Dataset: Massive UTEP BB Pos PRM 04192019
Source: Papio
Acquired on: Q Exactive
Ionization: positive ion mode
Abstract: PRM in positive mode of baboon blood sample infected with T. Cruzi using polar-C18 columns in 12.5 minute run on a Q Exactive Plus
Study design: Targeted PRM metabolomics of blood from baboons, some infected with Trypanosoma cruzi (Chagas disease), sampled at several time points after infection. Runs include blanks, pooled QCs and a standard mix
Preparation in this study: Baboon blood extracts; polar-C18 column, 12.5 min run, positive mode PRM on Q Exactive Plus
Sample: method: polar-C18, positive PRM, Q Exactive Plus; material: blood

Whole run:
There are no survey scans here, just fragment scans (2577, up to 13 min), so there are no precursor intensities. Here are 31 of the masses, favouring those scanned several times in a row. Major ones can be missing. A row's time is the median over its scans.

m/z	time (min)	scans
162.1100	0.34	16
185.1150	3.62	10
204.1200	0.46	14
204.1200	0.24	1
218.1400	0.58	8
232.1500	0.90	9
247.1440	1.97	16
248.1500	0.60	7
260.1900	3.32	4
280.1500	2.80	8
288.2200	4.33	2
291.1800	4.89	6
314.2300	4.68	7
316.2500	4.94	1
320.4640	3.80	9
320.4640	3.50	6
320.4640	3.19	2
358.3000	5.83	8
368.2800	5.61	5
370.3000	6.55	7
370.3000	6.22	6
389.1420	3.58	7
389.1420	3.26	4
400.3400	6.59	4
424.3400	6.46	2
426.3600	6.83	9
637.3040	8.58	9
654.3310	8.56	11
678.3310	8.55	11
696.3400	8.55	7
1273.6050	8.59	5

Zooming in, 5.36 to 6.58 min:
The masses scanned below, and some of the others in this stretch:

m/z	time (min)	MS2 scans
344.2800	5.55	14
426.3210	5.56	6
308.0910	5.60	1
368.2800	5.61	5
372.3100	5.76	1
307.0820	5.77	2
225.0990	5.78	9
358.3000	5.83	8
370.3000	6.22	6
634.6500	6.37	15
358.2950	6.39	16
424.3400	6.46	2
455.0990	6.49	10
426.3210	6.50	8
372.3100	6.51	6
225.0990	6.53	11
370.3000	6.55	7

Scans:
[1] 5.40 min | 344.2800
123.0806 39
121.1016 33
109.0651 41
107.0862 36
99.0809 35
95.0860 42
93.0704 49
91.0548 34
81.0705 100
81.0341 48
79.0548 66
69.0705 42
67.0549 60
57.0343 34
C19H38NO4+; most likely C19H34O4 as [M+NH4]+. No structure assigned. Confidence 0.83.
Peaks: 57.0343 C3H5O+; 67.0549 C5H7+; 69.0705 C5H9+; 79.0548 C6H7+; 81.0341 C5H5O+; 81.0705 C6H9+; 91.0548 C7H7+; 93.0704 C7H9+; 95.0860 C7H11+; 99.0809 C6H11O+; 107.0862 C8H11+; 109.0651 C7H9O+; 121.1016 C9H13+; 123.0806 C8H11O+

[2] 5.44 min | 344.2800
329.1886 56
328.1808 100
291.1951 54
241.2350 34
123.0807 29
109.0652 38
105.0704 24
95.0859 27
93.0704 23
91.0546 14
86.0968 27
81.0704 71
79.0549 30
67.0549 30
Best ion formula, uncertain: C19H38NO4+. Confidence 0.87.
Peaks: 67.0549 C5H7+; 79.0549 C6H7+; 81.0704 C6H9+; 86.0968 C5H12N+; 91.0546 C7H7+; 93.0704 C7H9+; 95.0859 C7H11+; 105.0704 C8H9+; 109.0652 C7H9O+; 123.0807 C8H11O+

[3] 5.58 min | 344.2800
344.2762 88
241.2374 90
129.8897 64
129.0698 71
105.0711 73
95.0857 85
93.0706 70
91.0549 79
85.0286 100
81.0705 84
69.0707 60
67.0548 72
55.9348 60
The ion is C19H38NO4+. This scan alone may not settle the call. Confidence 0.97.
Peaks: 67.0548 C5H7+; 69.0707 C5H9+; 81.0705 C6H9+; 85.0286 C4H5O2+; 91.0549 C7H7+; 93.0706 C7H9+; 95.0857 C7H11+; 105.0711 C8H9+; 129.0698 C10H9+; 344.2762 precursor

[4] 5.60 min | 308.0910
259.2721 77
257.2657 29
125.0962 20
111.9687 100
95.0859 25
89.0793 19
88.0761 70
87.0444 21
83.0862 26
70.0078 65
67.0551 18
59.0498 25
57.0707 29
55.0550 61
Fragments with one fitting formula: 95.0859 C7H11+, 88.0761 C4H10NO+, 87.0444 C4H7O2+, 83.0862 C6H11+, 67.0551 C5H7+, 59.0498 C3H7O+, 57.0707 C4H9+, 55.0550 C4H7+.

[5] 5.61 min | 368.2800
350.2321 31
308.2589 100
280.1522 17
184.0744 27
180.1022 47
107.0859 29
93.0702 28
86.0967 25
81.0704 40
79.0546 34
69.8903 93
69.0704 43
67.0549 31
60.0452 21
The ion is C21H38NO4+. This scan alone may not settle the call. Confidence 0.96.
Peaks: 60.0452 C2H6NO+; 67.0549 C5H7+; 69.0704 C5H9+; 79.0546 C6H7+; 81.0704 C6H9+; 86.0967 C5H12N+; 93.0702 C7H9+; 107.0859 C8H11+; 180.1022 C10H14NO2+; 308.2589 C19H34NO2+

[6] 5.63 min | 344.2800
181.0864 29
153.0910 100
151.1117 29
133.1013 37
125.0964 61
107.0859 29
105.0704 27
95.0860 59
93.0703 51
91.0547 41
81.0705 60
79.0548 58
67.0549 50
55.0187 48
Best ion formula, uncertain: C19H38NO4+. Confidence 0.84.
Peaks: 55.0187 C3H3O+; 67.0549 C5H7+; 79.0548 C6H7+; 81.0705 C6H9+; 91.0547 C7H7+; 93.0703 C7H9+; 95.0860 C7H11+; 105.0704 C8H9+; 107.0859 C8H11+; 125.0964 C8H13O+; 133.1013 C10H13+; 151.1117 C10H15O+; 153.0910 C9H13O2+; 181.0864 C10H13O3+

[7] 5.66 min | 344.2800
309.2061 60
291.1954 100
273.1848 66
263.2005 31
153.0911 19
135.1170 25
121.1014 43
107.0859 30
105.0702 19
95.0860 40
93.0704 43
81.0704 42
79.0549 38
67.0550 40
The ion is C19H38NO4+. This scan alone may not settle the call. Confidence 0.96.
Peaks: 67.0550 C5H7+; 79.0549 C6H7+; 81.0704 C6H9+; 93.0704 C7H9+; 95.0860 C7H11+; 105.0702 C8H9+; 107.0859 C8H11+; 121.1014 C9H13+; 135.1170 C10H15+; 153.0911 C9H13O2+; 263.2005 C17H27O2+

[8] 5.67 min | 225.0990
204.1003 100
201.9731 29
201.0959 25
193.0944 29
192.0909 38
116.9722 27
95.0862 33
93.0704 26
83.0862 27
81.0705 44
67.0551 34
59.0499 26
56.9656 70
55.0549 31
Fragments with one fitting formula: 95.0862 C7H11+, 93.0704 C7H9+, 83.0862 C6H11+, 81.0705 C6H9+, 67.0551 C5H7+, 59.0499 C3H7O+, 55.0549 C4H7+.

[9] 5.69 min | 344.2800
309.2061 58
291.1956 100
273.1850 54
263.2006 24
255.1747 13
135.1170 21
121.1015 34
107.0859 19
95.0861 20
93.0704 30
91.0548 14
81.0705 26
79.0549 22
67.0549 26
The ion is C19H38NO4+. This scan alone may not settle the call. Confidence 0.95.
Peaks: 67.0549 C5H7+; 79.0549 C6H7+; 81.0705 C6H9+; 91.0548 C7H7+; 93.0704 C7H9+; 95.0861 C7H11+; 107.0859 C8H11+; 121.1015 C9H13+; 135.1170 C10H15+; 263.2006 C17H27O2+

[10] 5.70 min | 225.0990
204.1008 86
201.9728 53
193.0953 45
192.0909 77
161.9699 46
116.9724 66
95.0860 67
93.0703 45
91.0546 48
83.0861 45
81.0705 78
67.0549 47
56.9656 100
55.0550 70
Fragments with one fitting formula: 95.0860 C7H11+, 93.0703 C7H9+, 91.0546 C7H7+, 83.0861 C6H11+, 81.0705 C6H9+, 67.0549 C5H7+, 55.0550 C4H7+. Often a marker: 91.0546 (benzyl or tropylium); isomers are possible.

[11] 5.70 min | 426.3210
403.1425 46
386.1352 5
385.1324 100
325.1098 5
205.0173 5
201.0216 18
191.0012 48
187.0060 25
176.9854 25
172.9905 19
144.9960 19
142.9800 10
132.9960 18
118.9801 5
The ion is C24H44NO5+. This scan alone may not settle the call. Some main peaks are unassigned, so the spectrum may be mixed.

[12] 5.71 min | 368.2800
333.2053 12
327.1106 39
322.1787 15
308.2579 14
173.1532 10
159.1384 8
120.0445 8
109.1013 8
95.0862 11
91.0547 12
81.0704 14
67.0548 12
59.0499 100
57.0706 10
Best ion formula, uncertain: C21H38NO4+. Confidence 0.69.
Peaks: 57.0706 C4H9+; 59.0499 C3H7O+; 67.0548 C5H7+; 81.0704 C6H9+; 91.0547 C7H7+; 95.0862 C7H11+; 109.1013 C8H13+; 120.0445 C7H6NO+; 159.1384 C9H19O2+; 173.1532 C10H21O2+; 308.2579 C19H34NO2+

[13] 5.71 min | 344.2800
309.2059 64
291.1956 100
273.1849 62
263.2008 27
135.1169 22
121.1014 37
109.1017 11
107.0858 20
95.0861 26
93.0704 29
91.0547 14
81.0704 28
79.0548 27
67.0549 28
The ion is C19H38NO4+. This scan alone may not settle the call. Confidence 0.91.
Peaks: 67.0549 C5H7+; 79.0548 C6H7+; 81.0704 C6H9+; 91.0547 C7H7+; 93.0704 C7H9+; 95.0861 C7H11+; 107.0858 C8H11+; 109.1017 C8H13+; 121.1014 C9H13+; 135.1169 C10H15+; 263.2008 C17H27O2+

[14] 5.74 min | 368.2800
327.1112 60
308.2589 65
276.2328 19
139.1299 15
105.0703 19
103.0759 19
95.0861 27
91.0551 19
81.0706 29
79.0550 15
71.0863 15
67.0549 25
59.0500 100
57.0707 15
Best ion formula, uncertain: C21H38NO4+. Confidence 0.69.
Peaks: 57.0707 C4H9+; 59.0500 C3H7O+; 67.0549 C5H7+; 71.0863 C5H11+; 79.0550 C6H7+; 81.0706 C6H9+; 91.0551 C7H7+; 95.0861 C7H11+; 103.0759 C5H11O2+; 105.0703 C8H9+; 276.2328 C18H30NO+; 308.2589 C19H34NO2+

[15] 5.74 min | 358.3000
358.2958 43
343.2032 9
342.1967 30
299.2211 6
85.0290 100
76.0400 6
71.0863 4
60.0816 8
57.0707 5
Fragments with one fitting formula: 85.0290 C4H5O2+, 76.0400 C2H6NO2+, 60.0816 C3H10N+. Often a marker: 85.0290 (the acylcarnitine marker); isomers are possible.

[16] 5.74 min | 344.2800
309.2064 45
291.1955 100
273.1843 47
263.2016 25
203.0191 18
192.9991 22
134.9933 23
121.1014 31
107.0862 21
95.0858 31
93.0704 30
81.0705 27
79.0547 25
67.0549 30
The ion is C19H38NO4+. This scan alone may not settle the call. Confidence 0.94.
Peaks: 67.0549 C5H7+; 79.0547 C6H7+; 81.0705 C6H9+; 93.0704 C7H9+; 95.0858 C7H11+; 107.0862 C8H11+; 121.1014 C9H13+; 263.2016 C17H27O2+

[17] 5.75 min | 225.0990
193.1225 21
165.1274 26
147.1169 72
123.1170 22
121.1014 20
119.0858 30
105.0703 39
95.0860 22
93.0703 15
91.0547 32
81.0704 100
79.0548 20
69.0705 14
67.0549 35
Fragments with one fitting formula: 121.1014 C9H13+, 119.0858 C9H11+, 105.0703 C8H9+, 95.0860 C7H11+, 93.0703 C7H9+, 91.0547 C7H7+, 81.0704 C6H9+, 79.0548 C6H7+, 69.0705 C5H9+, 67.0549 C5H7+. Often a marker: 91.0547 (benzyl or tropylium); isomers are possible.

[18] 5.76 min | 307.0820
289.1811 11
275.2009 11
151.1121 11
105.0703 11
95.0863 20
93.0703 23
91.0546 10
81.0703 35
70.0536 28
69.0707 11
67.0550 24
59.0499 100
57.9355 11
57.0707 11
Best ion formula, uncertain: C15H15O7+. The call may need more than this one scan. Confidence 0.58.
Peaks: 57.0707 C4H9+; 59.0499 C3H7O+; 67.0550 C5H7+; 69.0707 C5H9+; 81.0703 C6H9+; 91.0546 C7H7+; 93.0703 C7H9+; 95.0863 C7H11+; 105.0703 C8H9+

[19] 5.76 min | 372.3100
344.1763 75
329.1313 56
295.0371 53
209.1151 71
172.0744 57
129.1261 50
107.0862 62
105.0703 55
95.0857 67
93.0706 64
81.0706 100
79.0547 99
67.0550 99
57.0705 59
Best ion formula, uncertain: C21H42NO4+. Confidence 0.71.
Peaks: 57.0705 C4H9+; 67.0550 C5H7+; 79.0547 C6H7+; 81.0706 C6H9+; 93.0706 C7H9+; 95.0857 C7H11+; 105.0703 C8H9+; 107.0862 C8H11+

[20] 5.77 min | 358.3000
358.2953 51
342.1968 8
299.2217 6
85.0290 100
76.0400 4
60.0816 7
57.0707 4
Fragments with one fitting formula: 85.0290 C4H5O2+, 60.0816 C3H10N+. Often a marker: 85.0290 (the acylcarnitine marker); isomers are possible.

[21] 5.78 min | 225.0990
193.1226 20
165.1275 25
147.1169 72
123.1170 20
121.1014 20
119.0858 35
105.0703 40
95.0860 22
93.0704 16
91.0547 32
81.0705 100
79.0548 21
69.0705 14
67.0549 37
Fragments with one fitting formula: 121.1014 C9H13+, 119.0858 C9H11+, 105.0703 C8H9+, 95.0860 C7H11+, 93.0704 C7H9+, 91.0547 C7H7+, 81.0705 C6H9+, 79.0548 C6H7+, 69.0705 C5H9+, 67.0549 C5H7+. Often a marker: 91.0547 (benzyl or tropylium); isomers are possible.

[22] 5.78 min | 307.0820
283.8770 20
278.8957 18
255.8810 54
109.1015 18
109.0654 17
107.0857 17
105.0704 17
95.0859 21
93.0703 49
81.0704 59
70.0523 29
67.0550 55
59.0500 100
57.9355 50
Tentative formulas, best first: C15H15O7+, score 0.26. Fragments with one fitting formula: 109.1015 C8H13+, 107.0857 C8H11+, 105.0704 C8H9+, 95.0859 C7H11+, 93.0703 C7H9+, 81.0704 C6H9+, 67.0550 C5H7+, 59.0500 C3H7O+.

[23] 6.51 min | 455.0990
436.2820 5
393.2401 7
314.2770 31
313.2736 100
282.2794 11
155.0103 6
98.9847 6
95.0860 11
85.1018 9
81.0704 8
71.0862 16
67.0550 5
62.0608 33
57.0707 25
Fragments with one fitting formula: 95.0860 C7H11+, 85.1018 C6H13+, 81.0704 C6H9+, 71.0862 C5H11+, 62.0608 C2H8NO+, 57.0707 C4H9+.

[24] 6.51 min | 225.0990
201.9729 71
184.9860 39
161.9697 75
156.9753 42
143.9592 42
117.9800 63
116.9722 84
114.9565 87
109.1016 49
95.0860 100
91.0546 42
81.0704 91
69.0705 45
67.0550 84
Reads as inorganic or metal-containing ion. This scan alone may not settle the call. Confidence 0.78.

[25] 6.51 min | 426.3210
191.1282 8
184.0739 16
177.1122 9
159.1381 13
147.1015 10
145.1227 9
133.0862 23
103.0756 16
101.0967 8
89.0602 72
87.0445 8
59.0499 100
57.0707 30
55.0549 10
Best ion formula, uncertain: C24H44NO5+. Confidence 0.70.
Peaks: 55.0549 C4H7+; 57.0707 C4H9+; 59.0499 C3H7O+; 87.0445 C4H7O2+; 101.0967 C6H13O+; 103.0756 C5H11O2+; 145.1227 C8H17O2+; 147.1015 C7H15O3+; 159.1381 C9H19O2+; 191.1282 C9H19O4+

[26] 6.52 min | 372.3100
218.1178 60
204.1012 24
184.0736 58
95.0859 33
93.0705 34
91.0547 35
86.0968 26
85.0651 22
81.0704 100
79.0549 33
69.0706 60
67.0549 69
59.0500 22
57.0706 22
Tentative formulas, best first: C21H42NO4+, score 0.63. If C21H42NO4+: fragments: 95.0859 C7H11+, 93.0705 C7H9+, 91.0547 C7H7+, 85.0651 C5H9O+, 81.0704 C6H9+, 79.0549 C6H7+, 69.0706 C5H9+, 67.0549 C5H7+, 59.0500 C3H7O+, 57.0706 C4H9+.

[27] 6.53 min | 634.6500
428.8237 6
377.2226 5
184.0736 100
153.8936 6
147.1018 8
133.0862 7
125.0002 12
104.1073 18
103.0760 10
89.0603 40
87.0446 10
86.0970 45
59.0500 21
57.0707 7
Fragments with one fitting formula: 104.1073 C5H14NO+, 89.0603 C4H9O2+, 87.0446 C4H7O2+, 86.0970 C5H12N+, 59.0500 C3H7O+, 57.0707 C4H9+. Often a marker: 104.1073 (choline), 89.0603 (polyethylene glycol unit); isomers are possible.

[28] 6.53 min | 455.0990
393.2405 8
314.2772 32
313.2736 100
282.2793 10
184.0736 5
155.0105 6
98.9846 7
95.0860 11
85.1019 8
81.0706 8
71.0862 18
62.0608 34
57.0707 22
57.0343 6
Fragments with one fitting formula: 95.0860 C7H11+, 85.1019 C6H13+, 81.0706 C6H9+, 71.0862 C5H11+, 62.0608 C2H8NO+, 57.0707 C4H9+, 57.0343 C3H5O+.

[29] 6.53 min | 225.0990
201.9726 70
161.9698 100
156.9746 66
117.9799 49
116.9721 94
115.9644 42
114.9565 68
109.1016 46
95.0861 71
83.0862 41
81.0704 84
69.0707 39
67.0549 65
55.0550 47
Reads as inorganic or metal-containing ion. This scan alone may not settle the call. Confidence 0.78.

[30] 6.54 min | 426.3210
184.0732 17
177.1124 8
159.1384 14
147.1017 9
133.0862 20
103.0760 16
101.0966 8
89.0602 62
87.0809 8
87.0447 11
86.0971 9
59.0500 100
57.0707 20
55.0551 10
Best ion formula, uncertain: C24H44NO5+. Confidence 0.70.
Peaks: 55.0551 C4H7+; 57.0707 C4H9+; 59.0500 C3H7O+; 86.0971 C5H12N+; 87.0447 C4H7O2+; 87.0809 C5H11O+; 101.0966 C6H13O+; 103.0760 C5H11O2+; 147.1017 C7H15O3+; 159.1384 C9H19O2+

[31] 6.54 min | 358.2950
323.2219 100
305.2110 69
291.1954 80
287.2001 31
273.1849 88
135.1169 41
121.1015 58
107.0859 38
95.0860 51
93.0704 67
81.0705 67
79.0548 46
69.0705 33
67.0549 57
Best ion formula, uncertain: C20H40NO4+. This scan alone may not settle the call. Confidence 0.83.
Peaks: 67.0549 C5H7+; 69.0705 C5H9+; 79.0548 C6H7+; 81.0705 C6H9+; 93.0704 C7H9+; 95.0860 C7H11+; 107.0859 C8H11+; 121.1015 C9H13+; 135.1169 C10H15+

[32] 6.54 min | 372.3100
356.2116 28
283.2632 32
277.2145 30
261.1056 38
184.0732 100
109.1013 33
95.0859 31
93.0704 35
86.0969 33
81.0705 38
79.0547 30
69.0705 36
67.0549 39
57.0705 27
Fragments with one fitting formula: 109.1013 C8H13+, 95.0859 C7H11+, 93.0704 C7H9+, 86.0969 C5H12N+, 81.0705 C6H9+, 79.0547 C6H7+, 69.0705 C5H9+, 67.0549 C5H7+, 57.0705 C4H9+.

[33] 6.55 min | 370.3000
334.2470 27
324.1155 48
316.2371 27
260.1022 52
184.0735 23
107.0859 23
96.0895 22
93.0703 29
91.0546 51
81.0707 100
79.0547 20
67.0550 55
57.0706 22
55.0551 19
Fragments with one fitting formula: 107.0859 C8H11+, 93.0703 C7H9+, 91.0546 C7H7+, 81.0707 C6H9+, 79.0547 C6H7+, 67.0550 C5H7+, 57.0706 C4H9+, 55.0551 C4H7+. Often a marker: 91.0546 (benzyl or tropylium); isomers are possible.

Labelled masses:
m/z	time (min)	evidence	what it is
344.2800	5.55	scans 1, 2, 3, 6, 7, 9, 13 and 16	probably C19H34O4 [M+NH4]+
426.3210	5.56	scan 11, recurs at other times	probably C24H44NO5+ (the spectrum may be mixed) (perhaps background, or a peak's tail)
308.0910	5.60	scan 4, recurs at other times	unlabelled (perhaps background, or a peak's tail)
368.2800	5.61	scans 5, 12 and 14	probably C21H38NO4+
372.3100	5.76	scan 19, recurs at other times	tentatively C21H42NO4+ (perhaps background, or a peak's tail)
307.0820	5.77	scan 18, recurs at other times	tentatively C15H15O7+ (perhaps background, or a peak's tail)
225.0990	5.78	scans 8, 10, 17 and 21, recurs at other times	unlabelled (perhaps background, or a peak's tail)
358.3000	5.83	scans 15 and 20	unlabelled
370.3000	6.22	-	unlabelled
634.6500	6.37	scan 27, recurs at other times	unlabelled (perhaps background, or a peak's tail)
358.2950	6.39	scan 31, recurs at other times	tentatively C20H40NO4+ (perhaps background, or a peak's tail)
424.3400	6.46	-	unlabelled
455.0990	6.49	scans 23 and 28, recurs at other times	unlabelled (perhaps background, or a peak's tail)
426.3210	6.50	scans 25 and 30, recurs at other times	tentatively C24H44NO5+ (perhaps background, or a peak's tail)
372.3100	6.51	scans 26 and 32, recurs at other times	unlabelled (perhaps background, or a peak's tail)
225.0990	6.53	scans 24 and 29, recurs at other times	probably an inorganic or metal-containing ion (perhaps background, or a peak's tail)
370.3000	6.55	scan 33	unlabelled